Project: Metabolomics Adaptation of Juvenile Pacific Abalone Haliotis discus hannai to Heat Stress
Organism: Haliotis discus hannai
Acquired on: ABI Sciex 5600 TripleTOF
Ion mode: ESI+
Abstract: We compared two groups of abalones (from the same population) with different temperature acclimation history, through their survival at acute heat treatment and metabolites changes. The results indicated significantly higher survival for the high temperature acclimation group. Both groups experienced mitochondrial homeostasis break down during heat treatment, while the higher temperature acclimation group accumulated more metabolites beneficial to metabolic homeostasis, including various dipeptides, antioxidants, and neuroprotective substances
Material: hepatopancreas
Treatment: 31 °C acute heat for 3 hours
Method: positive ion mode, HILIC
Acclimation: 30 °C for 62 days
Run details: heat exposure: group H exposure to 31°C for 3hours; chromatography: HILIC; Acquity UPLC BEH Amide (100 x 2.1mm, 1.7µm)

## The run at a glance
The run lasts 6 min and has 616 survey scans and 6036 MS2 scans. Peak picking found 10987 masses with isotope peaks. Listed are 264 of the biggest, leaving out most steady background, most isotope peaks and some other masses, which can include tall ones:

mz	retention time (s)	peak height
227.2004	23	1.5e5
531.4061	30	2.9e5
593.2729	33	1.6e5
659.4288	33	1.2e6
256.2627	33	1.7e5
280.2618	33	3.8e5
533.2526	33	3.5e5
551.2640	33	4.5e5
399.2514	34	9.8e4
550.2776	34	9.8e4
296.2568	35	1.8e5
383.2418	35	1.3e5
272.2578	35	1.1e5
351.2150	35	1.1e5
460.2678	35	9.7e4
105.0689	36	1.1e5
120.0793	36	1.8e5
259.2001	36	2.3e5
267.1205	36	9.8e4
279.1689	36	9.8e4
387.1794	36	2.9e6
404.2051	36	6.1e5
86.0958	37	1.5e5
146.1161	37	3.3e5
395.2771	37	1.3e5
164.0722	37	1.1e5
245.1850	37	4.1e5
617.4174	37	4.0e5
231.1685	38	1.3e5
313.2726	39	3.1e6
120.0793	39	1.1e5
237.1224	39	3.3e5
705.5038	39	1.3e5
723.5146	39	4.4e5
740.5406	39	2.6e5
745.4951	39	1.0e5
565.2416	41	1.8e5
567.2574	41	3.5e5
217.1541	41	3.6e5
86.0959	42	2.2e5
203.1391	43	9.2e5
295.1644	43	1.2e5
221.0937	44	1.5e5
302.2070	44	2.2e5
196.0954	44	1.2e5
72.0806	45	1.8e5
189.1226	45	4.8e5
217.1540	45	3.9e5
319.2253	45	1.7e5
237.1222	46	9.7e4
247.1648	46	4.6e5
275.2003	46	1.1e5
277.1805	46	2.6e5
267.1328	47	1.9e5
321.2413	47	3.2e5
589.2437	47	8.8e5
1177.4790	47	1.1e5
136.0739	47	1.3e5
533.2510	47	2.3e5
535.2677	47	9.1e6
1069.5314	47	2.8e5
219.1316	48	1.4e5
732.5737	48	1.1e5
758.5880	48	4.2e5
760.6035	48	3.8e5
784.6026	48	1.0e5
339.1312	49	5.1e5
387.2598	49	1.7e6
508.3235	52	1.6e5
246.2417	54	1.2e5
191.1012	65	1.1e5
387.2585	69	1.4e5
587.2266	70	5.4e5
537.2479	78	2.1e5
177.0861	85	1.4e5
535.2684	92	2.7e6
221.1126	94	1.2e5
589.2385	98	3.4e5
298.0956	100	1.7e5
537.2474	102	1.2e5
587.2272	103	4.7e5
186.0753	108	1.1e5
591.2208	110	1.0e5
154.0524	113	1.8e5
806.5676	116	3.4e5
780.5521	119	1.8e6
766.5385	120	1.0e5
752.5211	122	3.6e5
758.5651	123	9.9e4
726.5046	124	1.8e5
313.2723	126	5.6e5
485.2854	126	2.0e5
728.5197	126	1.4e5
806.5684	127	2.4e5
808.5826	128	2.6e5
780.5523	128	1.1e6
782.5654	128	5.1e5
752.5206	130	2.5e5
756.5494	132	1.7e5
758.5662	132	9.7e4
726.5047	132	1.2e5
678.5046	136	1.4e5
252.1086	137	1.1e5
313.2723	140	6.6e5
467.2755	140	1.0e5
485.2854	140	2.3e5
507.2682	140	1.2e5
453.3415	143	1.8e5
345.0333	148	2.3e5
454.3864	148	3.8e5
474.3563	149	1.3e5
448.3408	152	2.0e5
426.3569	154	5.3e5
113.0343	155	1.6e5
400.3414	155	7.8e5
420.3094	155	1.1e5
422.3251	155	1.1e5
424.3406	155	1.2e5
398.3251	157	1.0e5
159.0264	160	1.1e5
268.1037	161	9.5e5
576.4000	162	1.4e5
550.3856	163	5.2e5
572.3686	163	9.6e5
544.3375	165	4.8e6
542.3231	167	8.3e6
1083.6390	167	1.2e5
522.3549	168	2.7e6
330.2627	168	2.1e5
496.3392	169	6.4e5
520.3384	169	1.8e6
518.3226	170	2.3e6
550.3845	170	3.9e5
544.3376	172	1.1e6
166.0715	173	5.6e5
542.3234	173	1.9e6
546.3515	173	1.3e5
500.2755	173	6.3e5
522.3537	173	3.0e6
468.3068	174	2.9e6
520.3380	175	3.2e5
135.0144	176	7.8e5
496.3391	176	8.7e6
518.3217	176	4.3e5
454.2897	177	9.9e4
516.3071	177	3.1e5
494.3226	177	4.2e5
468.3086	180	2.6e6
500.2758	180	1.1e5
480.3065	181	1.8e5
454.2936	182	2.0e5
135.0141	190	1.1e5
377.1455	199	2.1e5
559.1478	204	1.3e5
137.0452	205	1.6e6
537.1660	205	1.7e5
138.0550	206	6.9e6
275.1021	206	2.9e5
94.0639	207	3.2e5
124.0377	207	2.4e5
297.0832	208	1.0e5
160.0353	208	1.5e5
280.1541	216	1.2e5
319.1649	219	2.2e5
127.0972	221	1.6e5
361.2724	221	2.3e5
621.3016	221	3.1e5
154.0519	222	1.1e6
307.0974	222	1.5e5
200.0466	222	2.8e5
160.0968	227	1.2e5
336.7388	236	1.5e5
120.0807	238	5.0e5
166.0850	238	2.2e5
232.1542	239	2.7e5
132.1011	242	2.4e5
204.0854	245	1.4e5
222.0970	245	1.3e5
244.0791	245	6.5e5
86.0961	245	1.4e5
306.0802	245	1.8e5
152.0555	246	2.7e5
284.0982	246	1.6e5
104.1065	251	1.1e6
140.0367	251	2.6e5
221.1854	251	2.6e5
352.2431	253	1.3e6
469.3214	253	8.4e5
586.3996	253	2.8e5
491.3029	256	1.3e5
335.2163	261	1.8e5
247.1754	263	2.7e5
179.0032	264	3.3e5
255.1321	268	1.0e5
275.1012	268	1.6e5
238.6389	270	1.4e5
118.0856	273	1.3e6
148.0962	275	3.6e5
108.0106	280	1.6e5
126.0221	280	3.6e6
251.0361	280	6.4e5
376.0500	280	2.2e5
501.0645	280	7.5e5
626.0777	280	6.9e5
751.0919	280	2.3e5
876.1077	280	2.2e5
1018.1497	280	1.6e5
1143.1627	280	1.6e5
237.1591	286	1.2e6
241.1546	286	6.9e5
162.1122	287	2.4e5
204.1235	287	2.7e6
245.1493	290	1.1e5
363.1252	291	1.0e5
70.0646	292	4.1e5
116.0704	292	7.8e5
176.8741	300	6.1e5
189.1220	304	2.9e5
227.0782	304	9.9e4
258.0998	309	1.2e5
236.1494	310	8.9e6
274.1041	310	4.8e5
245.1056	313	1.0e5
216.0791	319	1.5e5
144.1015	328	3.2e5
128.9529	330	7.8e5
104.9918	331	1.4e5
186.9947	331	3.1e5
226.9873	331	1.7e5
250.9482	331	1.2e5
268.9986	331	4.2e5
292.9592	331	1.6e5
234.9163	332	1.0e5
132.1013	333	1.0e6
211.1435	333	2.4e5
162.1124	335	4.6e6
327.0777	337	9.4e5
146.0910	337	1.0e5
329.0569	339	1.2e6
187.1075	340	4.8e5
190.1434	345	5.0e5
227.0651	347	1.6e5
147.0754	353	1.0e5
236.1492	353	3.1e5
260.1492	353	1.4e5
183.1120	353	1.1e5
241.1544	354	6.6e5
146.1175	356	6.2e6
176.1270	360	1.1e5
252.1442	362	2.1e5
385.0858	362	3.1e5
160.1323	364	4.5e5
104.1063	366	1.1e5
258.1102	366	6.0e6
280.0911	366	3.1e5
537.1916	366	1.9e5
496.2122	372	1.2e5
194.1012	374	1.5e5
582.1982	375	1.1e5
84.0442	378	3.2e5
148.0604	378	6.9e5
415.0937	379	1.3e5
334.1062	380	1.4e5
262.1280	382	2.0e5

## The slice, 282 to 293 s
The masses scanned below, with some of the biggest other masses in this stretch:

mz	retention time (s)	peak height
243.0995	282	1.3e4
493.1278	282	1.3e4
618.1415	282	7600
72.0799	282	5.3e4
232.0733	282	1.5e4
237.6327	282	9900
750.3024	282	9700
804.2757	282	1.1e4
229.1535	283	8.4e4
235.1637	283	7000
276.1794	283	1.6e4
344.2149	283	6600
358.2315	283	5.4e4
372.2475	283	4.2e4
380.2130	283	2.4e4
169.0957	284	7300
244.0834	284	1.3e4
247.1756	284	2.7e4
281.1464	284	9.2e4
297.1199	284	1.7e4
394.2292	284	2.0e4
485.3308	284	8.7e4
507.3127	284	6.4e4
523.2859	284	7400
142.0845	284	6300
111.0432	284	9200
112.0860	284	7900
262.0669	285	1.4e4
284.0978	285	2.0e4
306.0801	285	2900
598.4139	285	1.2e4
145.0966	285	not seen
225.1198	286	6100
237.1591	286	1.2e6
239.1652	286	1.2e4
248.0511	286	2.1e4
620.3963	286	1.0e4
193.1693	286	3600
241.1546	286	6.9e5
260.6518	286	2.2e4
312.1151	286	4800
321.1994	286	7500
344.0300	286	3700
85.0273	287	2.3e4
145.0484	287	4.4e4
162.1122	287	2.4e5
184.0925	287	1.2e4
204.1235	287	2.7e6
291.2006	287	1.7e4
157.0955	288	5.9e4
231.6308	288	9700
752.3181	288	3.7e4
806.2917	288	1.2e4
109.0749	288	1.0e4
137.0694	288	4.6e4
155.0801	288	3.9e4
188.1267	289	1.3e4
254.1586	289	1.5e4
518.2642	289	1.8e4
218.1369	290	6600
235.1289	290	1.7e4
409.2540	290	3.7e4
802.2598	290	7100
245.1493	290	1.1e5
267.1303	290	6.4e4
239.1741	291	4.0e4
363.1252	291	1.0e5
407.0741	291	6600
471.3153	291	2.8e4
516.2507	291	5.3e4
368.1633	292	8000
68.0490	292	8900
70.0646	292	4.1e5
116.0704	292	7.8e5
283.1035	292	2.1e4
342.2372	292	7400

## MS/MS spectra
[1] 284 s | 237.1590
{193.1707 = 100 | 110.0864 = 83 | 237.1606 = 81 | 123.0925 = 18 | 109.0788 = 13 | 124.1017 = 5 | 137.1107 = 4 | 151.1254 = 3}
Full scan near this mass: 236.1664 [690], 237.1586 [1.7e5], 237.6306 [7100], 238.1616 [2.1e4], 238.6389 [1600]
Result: Composition C13H21N2O2+; not identified further.
Peak assignments:
m/z 123.0925 C7H11N2+
m/z 193.1707 C12H21N2+ loss of CO2
m/z 237.1606 C13H21N2O2+ precursor

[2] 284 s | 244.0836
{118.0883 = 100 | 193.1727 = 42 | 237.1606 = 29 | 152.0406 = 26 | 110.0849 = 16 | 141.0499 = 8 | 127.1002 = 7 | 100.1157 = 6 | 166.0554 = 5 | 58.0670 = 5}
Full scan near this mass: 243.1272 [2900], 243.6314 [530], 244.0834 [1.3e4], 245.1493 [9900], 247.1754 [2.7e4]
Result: Tentatively CN(CCS(=O)(=O)O)CC(O)C(O)CO or a related isomer (C7H17NO6S, [M+H]+). Much of the strong signal is not assigned to this ion.

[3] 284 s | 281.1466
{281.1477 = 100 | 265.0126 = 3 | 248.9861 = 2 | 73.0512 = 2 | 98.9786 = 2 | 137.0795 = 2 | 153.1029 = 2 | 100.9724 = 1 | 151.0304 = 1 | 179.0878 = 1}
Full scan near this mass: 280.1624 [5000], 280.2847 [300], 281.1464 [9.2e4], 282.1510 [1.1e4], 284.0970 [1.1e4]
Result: Composition C12H22N2NaO4+; not identified further. This ion alone may not settle the call.

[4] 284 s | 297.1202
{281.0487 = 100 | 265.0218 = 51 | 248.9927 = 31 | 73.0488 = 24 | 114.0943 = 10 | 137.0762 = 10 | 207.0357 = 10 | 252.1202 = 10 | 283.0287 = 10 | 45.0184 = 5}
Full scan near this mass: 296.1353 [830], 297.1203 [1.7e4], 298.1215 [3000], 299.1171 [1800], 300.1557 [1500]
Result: Composition C12H22KN2O4+; not identified further. This ion alone may not settle the call. Much of the strong signal is not assigned to this ion.

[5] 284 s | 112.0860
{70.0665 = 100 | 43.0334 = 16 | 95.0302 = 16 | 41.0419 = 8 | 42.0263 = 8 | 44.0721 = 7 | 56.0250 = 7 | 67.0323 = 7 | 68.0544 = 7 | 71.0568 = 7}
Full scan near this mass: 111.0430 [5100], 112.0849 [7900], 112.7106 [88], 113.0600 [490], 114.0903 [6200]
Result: Ion formula probably C5H10N3+.
Peak assignments:
m/z 70.0665 C4H8N+ loss of CH2N2

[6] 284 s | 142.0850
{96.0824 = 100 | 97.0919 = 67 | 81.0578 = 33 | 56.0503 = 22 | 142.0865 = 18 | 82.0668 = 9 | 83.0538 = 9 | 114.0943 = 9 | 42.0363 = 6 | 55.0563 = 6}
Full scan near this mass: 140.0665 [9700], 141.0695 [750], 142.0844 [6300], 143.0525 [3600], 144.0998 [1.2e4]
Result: Composition C7H12NO2+; not identified further.
Peak assignments:
m/z 56.0503 C3H6N+ loss of C4H6O2
m/z 82.0668 C5H8N+ loss of C2H4O2
m/z 96.0824 C6H10N+ loss of CH2O2
m/z 142.0865 C7H12NO2+ precursor

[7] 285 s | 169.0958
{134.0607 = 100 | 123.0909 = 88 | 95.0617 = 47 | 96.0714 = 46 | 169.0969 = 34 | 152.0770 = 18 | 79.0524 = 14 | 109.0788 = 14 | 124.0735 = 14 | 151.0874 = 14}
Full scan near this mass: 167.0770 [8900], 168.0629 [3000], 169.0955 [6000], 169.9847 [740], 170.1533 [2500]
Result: C8H13N2O2+; most likely C8H12N2O2 as [M+H]+. No structure assigned.

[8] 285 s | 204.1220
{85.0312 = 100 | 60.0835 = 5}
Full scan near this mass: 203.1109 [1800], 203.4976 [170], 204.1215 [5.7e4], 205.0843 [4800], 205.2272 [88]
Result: Ion formula probably C9H18NO4+. This spectrum alone may not be enough to confirm it. Much of the strong signal is not assigned to this ion.

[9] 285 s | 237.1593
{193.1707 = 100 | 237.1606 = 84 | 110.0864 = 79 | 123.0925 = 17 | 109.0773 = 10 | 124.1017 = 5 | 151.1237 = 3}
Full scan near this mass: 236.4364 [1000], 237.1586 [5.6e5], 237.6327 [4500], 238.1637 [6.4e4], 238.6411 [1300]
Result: Composition C13H21N2O2+; not identified further.
Peak assignments:
m/z 109.0773 C6H9N2+
m/z 123.0925 C7H11N2+
m/z 193.1707 C12H21N2+ loss of CO2
m/z 237.1606 C13H21N2O2+ precursor

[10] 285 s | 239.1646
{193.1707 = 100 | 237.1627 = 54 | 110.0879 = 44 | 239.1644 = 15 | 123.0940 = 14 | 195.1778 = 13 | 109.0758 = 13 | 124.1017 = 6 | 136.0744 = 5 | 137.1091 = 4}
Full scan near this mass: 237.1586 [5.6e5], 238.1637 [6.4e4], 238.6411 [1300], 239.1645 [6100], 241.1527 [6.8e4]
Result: Precursor loses CO2 to 195.1778.

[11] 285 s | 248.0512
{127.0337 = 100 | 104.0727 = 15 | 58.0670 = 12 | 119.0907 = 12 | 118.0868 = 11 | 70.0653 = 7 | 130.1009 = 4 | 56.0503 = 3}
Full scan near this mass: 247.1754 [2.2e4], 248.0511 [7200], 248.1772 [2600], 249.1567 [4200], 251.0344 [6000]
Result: Small ions: 70.0653 C4H8N+. Tentative formulas, best first: C8H14N3O2S2+ 0.21.

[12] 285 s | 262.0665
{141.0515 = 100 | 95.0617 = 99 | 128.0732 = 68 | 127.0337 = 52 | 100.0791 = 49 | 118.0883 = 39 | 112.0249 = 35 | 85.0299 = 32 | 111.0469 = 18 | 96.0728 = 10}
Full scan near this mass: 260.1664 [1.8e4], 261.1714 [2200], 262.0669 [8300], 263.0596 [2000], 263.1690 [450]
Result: Small ions: 95.0617 C5H7N2+.

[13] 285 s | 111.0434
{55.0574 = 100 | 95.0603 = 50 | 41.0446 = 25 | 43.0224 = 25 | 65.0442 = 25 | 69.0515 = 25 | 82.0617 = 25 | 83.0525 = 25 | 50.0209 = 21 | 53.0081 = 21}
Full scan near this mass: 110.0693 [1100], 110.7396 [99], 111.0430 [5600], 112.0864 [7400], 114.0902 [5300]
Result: Ion formula probably C6H7O2+. May be an in-source fragment. Much of the strong signal is not assigned to this ion.

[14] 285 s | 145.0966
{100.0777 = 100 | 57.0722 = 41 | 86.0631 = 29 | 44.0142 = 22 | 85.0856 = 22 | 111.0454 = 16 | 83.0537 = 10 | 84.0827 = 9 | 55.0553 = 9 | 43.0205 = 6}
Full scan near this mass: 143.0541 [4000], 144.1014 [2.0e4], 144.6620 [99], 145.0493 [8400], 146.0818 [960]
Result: Tentatively Adipamide, NC(=O)CCCCC(N)=O or a related isomer (C6H12N2O2, [M+H]+). Class: Fatty Acyls.
Peak assignments:
m/z 44.0142 CH2NO+
m/z 55.0553 C4H7+ loss of C2H6N2O2
m/z 84.0827 C5H10N+ loss of CH3NO2
m/z 100.0777 C5H10NO+ loss of CH3NO
Structure candidates for C6H12N2O2 [M+H]+, most likely first:
Adipamide, NC(=O)CCCCC(N)=O (0.42)
6-hydroxyiminohexanamide, NC(=O)CCCCC=NO (0.03)
not listed (0.55)

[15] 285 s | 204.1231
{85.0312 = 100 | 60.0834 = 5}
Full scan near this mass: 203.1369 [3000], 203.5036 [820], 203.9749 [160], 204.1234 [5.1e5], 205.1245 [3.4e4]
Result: Ion formula probably C9H18NO4+. This spectrum alone may not be enough to confirm it. Much of the strong signal is not assigned to this ion.

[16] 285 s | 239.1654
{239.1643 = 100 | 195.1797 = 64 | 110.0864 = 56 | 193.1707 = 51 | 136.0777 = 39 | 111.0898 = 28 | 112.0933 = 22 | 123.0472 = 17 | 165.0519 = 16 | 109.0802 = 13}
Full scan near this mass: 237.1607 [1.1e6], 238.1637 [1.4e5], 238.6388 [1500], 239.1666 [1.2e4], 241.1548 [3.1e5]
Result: Ion formula probably C13H21N2O2+. The selected precursor is its M+2 isotope peak.

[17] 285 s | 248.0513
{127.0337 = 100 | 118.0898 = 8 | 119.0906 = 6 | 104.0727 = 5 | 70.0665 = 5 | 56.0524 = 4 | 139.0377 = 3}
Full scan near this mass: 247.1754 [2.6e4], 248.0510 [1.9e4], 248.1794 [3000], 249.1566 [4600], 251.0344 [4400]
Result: Tentative formulas, best first: C8H14N3O2S2+ 0.17.

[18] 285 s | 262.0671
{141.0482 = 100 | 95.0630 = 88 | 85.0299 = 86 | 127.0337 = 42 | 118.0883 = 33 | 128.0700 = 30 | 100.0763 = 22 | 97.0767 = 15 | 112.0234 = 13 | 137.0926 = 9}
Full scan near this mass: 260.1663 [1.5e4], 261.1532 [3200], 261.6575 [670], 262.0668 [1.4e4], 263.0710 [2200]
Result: Unknown.

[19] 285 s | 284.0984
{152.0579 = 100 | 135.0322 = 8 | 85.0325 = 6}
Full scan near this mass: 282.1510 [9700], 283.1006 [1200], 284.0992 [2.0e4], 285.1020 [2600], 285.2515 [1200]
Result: Composition C10H14N5O5+; not identified further.
Peak assignments:
m/z 135.0322 C5H3N4O+
m/z 152.0579 C5H6N5O+

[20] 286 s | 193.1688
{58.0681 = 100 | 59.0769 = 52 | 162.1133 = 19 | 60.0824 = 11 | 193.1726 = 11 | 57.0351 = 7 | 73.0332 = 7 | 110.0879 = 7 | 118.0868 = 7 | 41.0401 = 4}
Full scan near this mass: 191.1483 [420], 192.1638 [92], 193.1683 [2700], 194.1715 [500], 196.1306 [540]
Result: Comes out with scan 1, whose fragments include this mass, so it may be a piece formed before the scan. Without that clue: Ion formula probably C12H21N2+. Much of the strong signal is not assigned to this ion.

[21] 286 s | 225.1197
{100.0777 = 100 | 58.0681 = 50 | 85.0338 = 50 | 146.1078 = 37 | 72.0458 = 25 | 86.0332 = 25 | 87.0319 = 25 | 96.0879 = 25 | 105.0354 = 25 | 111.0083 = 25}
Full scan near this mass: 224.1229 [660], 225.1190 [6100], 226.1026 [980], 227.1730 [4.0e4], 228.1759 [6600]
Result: No annotation.

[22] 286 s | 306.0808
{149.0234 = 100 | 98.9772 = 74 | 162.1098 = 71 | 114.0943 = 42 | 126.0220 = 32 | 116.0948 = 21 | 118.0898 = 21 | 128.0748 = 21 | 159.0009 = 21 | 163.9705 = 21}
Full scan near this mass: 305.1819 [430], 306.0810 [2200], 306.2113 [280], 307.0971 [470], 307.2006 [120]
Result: Composition C10H13N5NaO5+; not identified further. This ion alone may not settle the call. Much of the strong signal is not assigned to this ion.

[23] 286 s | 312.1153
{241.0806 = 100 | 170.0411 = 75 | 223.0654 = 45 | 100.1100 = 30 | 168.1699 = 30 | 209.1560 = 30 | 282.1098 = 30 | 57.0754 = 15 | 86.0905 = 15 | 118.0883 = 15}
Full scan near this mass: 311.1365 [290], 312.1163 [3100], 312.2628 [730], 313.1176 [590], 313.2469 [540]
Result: Precursor loses CH2O to 282.1098. Small ions: 118.0883 C5H12NO2+.

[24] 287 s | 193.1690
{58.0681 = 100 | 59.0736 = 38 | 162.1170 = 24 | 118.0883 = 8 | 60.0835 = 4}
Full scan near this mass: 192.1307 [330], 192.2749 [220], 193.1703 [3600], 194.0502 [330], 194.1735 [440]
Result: Elutes with scan 1, which has this ion among its fragments, so it may be a piece formed before the scan. Going by this scan only: Ion formula probably C12H21N2+. Much of the strong signal is not assigned to this ion.

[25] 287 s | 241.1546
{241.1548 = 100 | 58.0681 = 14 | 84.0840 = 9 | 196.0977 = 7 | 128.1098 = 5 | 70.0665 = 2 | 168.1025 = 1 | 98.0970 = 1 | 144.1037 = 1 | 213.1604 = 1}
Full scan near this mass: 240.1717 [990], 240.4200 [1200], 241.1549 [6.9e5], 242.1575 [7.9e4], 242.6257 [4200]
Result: Ion formula probably C12H21N2O3+. This ion alone may not settle the call.

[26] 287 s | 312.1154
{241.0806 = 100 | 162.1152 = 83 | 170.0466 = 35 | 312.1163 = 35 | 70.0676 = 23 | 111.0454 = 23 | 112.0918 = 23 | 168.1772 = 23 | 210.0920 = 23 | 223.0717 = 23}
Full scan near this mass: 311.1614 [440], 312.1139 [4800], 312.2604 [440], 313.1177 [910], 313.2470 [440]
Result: Unassigned.

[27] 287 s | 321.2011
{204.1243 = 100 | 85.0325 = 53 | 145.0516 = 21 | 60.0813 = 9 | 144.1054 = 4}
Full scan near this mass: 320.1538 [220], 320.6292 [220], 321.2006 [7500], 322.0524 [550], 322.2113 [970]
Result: Ion formula probably C14H29N2O6+.
Peak assignments:
m/z 60.0813 C3H10N+
m/z 145.0516 C6H9O4+
m/z 204.1243 C9H18NO4+

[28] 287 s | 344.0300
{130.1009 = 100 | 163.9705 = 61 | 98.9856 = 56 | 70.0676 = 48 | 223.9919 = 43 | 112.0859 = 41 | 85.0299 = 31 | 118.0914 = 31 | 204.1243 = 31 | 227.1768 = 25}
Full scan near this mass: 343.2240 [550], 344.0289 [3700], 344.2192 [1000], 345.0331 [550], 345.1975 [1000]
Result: Precursor loses C6H12O6 to 163.9705. Small ions: 85.0299 C4H5O2+.

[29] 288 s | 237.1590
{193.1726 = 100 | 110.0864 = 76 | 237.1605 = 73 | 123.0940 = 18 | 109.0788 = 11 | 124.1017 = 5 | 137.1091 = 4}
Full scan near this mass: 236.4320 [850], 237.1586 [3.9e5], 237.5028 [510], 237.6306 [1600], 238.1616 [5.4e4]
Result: Composition C13H21N2O2+; not identified further.
Peak assignments:
m/z 123.0940 C7H11N2+
m/z 193.1726 C12H21N2+ loss of CO2
m/z 237.1605 C13H21N2O2+ precursor

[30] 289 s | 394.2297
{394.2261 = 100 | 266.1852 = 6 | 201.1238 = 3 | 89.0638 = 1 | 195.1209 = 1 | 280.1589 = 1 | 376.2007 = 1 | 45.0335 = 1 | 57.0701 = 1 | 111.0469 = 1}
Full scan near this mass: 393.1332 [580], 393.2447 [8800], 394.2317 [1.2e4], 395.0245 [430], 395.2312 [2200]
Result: Small ions: 57.0701 C4H9+, 45.0335 C2H5O+.

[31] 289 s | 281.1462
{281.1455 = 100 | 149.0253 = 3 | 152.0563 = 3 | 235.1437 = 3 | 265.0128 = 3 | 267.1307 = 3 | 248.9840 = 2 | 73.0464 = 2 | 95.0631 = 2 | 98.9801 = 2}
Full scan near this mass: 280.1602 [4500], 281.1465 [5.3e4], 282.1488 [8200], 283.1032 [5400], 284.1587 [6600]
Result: Precursor loses CH2O2 to 235.1437.

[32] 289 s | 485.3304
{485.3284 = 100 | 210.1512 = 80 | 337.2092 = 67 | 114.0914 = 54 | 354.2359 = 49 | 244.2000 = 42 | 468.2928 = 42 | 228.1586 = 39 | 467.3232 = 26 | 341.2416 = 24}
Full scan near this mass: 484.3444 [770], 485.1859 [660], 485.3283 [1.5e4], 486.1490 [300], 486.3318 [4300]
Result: Precursor loses H2O to 467.3232.

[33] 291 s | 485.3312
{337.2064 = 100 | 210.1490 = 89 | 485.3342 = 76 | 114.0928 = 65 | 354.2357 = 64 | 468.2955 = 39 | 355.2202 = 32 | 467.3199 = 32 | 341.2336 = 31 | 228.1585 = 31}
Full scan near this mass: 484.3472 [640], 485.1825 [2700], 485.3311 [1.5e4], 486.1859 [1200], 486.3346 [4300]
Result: Ion formula probably C24H45N4O6+. This spectrum alone may not be enough to confirm it.
Peak assignments:
m/z 114.0928 C6H12NO+
m/z 341.2336 C19H33O5+
m/z 485.3342 C24H45N4O6+ precursor

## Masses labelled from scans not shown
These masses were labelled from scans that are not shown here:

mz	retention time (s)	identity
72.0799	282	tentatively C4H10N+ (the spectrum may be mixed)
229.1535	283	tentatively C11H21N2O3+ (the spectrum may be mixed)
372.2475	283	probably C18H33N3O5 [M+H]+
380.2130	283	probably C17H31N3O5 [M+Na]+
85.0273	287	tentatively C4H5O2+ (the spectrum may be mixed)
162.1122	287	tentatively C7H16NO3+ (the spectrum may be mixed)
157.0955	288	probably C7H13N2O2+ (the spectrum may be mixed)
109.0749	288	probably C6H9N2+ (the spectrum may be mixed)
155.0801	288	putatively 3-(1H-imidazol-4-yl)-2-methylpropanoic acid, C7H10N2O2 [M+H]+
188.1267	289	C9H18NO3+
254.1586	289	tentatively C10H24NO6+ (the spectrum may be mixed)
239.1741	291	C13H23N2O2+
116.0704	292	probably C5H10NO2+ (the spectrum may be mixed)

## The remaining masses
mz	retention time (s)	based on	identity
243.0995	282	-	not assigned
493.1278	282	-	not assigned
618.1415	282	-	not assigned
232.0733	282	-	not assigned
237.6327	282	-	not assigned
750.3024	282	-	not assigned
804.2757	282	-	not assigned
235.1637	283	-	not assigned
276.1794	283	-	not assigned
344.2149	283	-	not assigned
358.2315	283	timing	probably [M+H]+ of the molecule that gives 380.2130 (C17H31N3O5)
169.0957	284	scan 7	probably C8H12N2O2 [M+H]+
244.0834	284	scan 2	tentatively CN(CCS(=O)(=O)O)CC(O)C(O)CO or an isomer, C7H17NO6S [M+H]+ (the spectrum may be mixed)
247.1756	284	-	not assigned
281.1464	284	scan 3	probably C12H22N2NaO4+
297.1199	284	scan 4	probably C12H22KN2O4+ (the spectrum may be mixed)
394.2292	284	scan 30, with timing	probably [M+Na]+ of the molecule that gives 372.2475 (C18H33N3O5)
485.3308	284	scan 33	tentatively C24H45N4O6+, which with 507.3127 and 523.2859 fits [M+H]+ of C24H44N4O6
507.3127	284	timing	probably [M+Na]+ of the molecule that gives 485.3308 (tentatively C24H44N4O6)
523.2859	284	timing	probably [M+K]+ of the molecule that gives 485.3308 (tentatively C24H44N4O6)
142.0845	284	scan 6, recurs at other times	C7H12NO2+ (perhaps background, or a peak's tail)
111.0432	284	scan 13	tentatively C6H7O2+ (the spectrum may be mixed)
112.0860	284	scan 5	tentatively C5H10N3+
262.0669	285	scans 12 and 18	not assigned
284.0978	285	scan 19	C10H14N5O5+
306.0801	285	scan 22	probably C10H13N5NaO5+ (the spectrum may be mixed)
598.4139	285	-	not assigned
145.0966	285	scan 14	tentatively Adipamide or an isomer, C6H12N2O2 [M+H]+ (not in the survey scan, so doubtful)
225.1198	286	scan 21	not assigned
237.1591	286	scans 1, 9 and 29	C13H21N2O2+
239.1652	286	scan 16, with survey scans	probably an isotope peak of 237.1591
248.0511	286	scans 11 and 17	not assigned
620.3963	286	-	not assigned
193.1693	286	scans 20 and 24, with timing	C12H21N2+, probably an in-source fragment of the molecule that gives 237.1591 (C13H21N2O2+)
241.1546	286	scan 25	tentatively C12H21N2O3+
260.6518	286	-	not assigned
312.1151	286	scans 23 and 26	not assigned
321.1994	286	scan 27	tentatively C14H29N2O6+
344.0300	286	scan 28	not assigned
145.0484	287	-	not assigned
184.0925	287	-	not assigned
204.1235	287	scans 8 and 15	tentatively C9H18NO4+ (the spectrum may be mixed)
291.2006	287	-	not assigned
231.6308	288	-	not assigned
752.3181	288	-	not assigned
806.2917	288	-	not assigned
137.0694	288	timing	probably [M+H-H2O]+ of the molecule that gives 155.0801 (putatively 3-(1H-imidazol-4-yl)-2-methylpropanoic acid)
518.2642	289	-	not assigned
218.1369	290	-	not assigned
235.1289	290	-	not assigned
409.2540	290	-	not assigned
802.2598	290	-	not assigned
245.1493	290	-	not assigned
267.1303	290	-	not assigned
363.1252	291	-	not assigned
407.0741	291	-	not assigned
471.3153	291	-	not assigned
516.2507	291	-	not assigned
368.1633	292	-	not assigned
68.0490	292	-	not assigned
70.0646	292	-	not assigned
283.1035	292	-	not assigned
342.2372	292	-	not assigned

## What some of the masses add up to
- At 283 s, 2 masses probably come from one molecule, C18H33N3O5: 372.2475 [M+H]+ and 394.2292 [M+Na]+.
- At 283 s, 2 masses probably come from one molecule, C17H31N3O5: 380.2130 [M+Na]+ and 358.2315 [M+H]+.
- At 284 s, 3 masses probably come from one molecule, C24H44N4O6: 485.3308 [M+H]+, 507.3127 [M+Na]+ and 523.2859 [M+K]+.
- At 288 s, 2 masses probably come from one molecule, putatively 3-(1H-imidazol-4-yl)-2-methylpropanoic acid (C7H10N2O2): 155.0801 [M+H]+ and 137.0694 [M+H-H2O]+.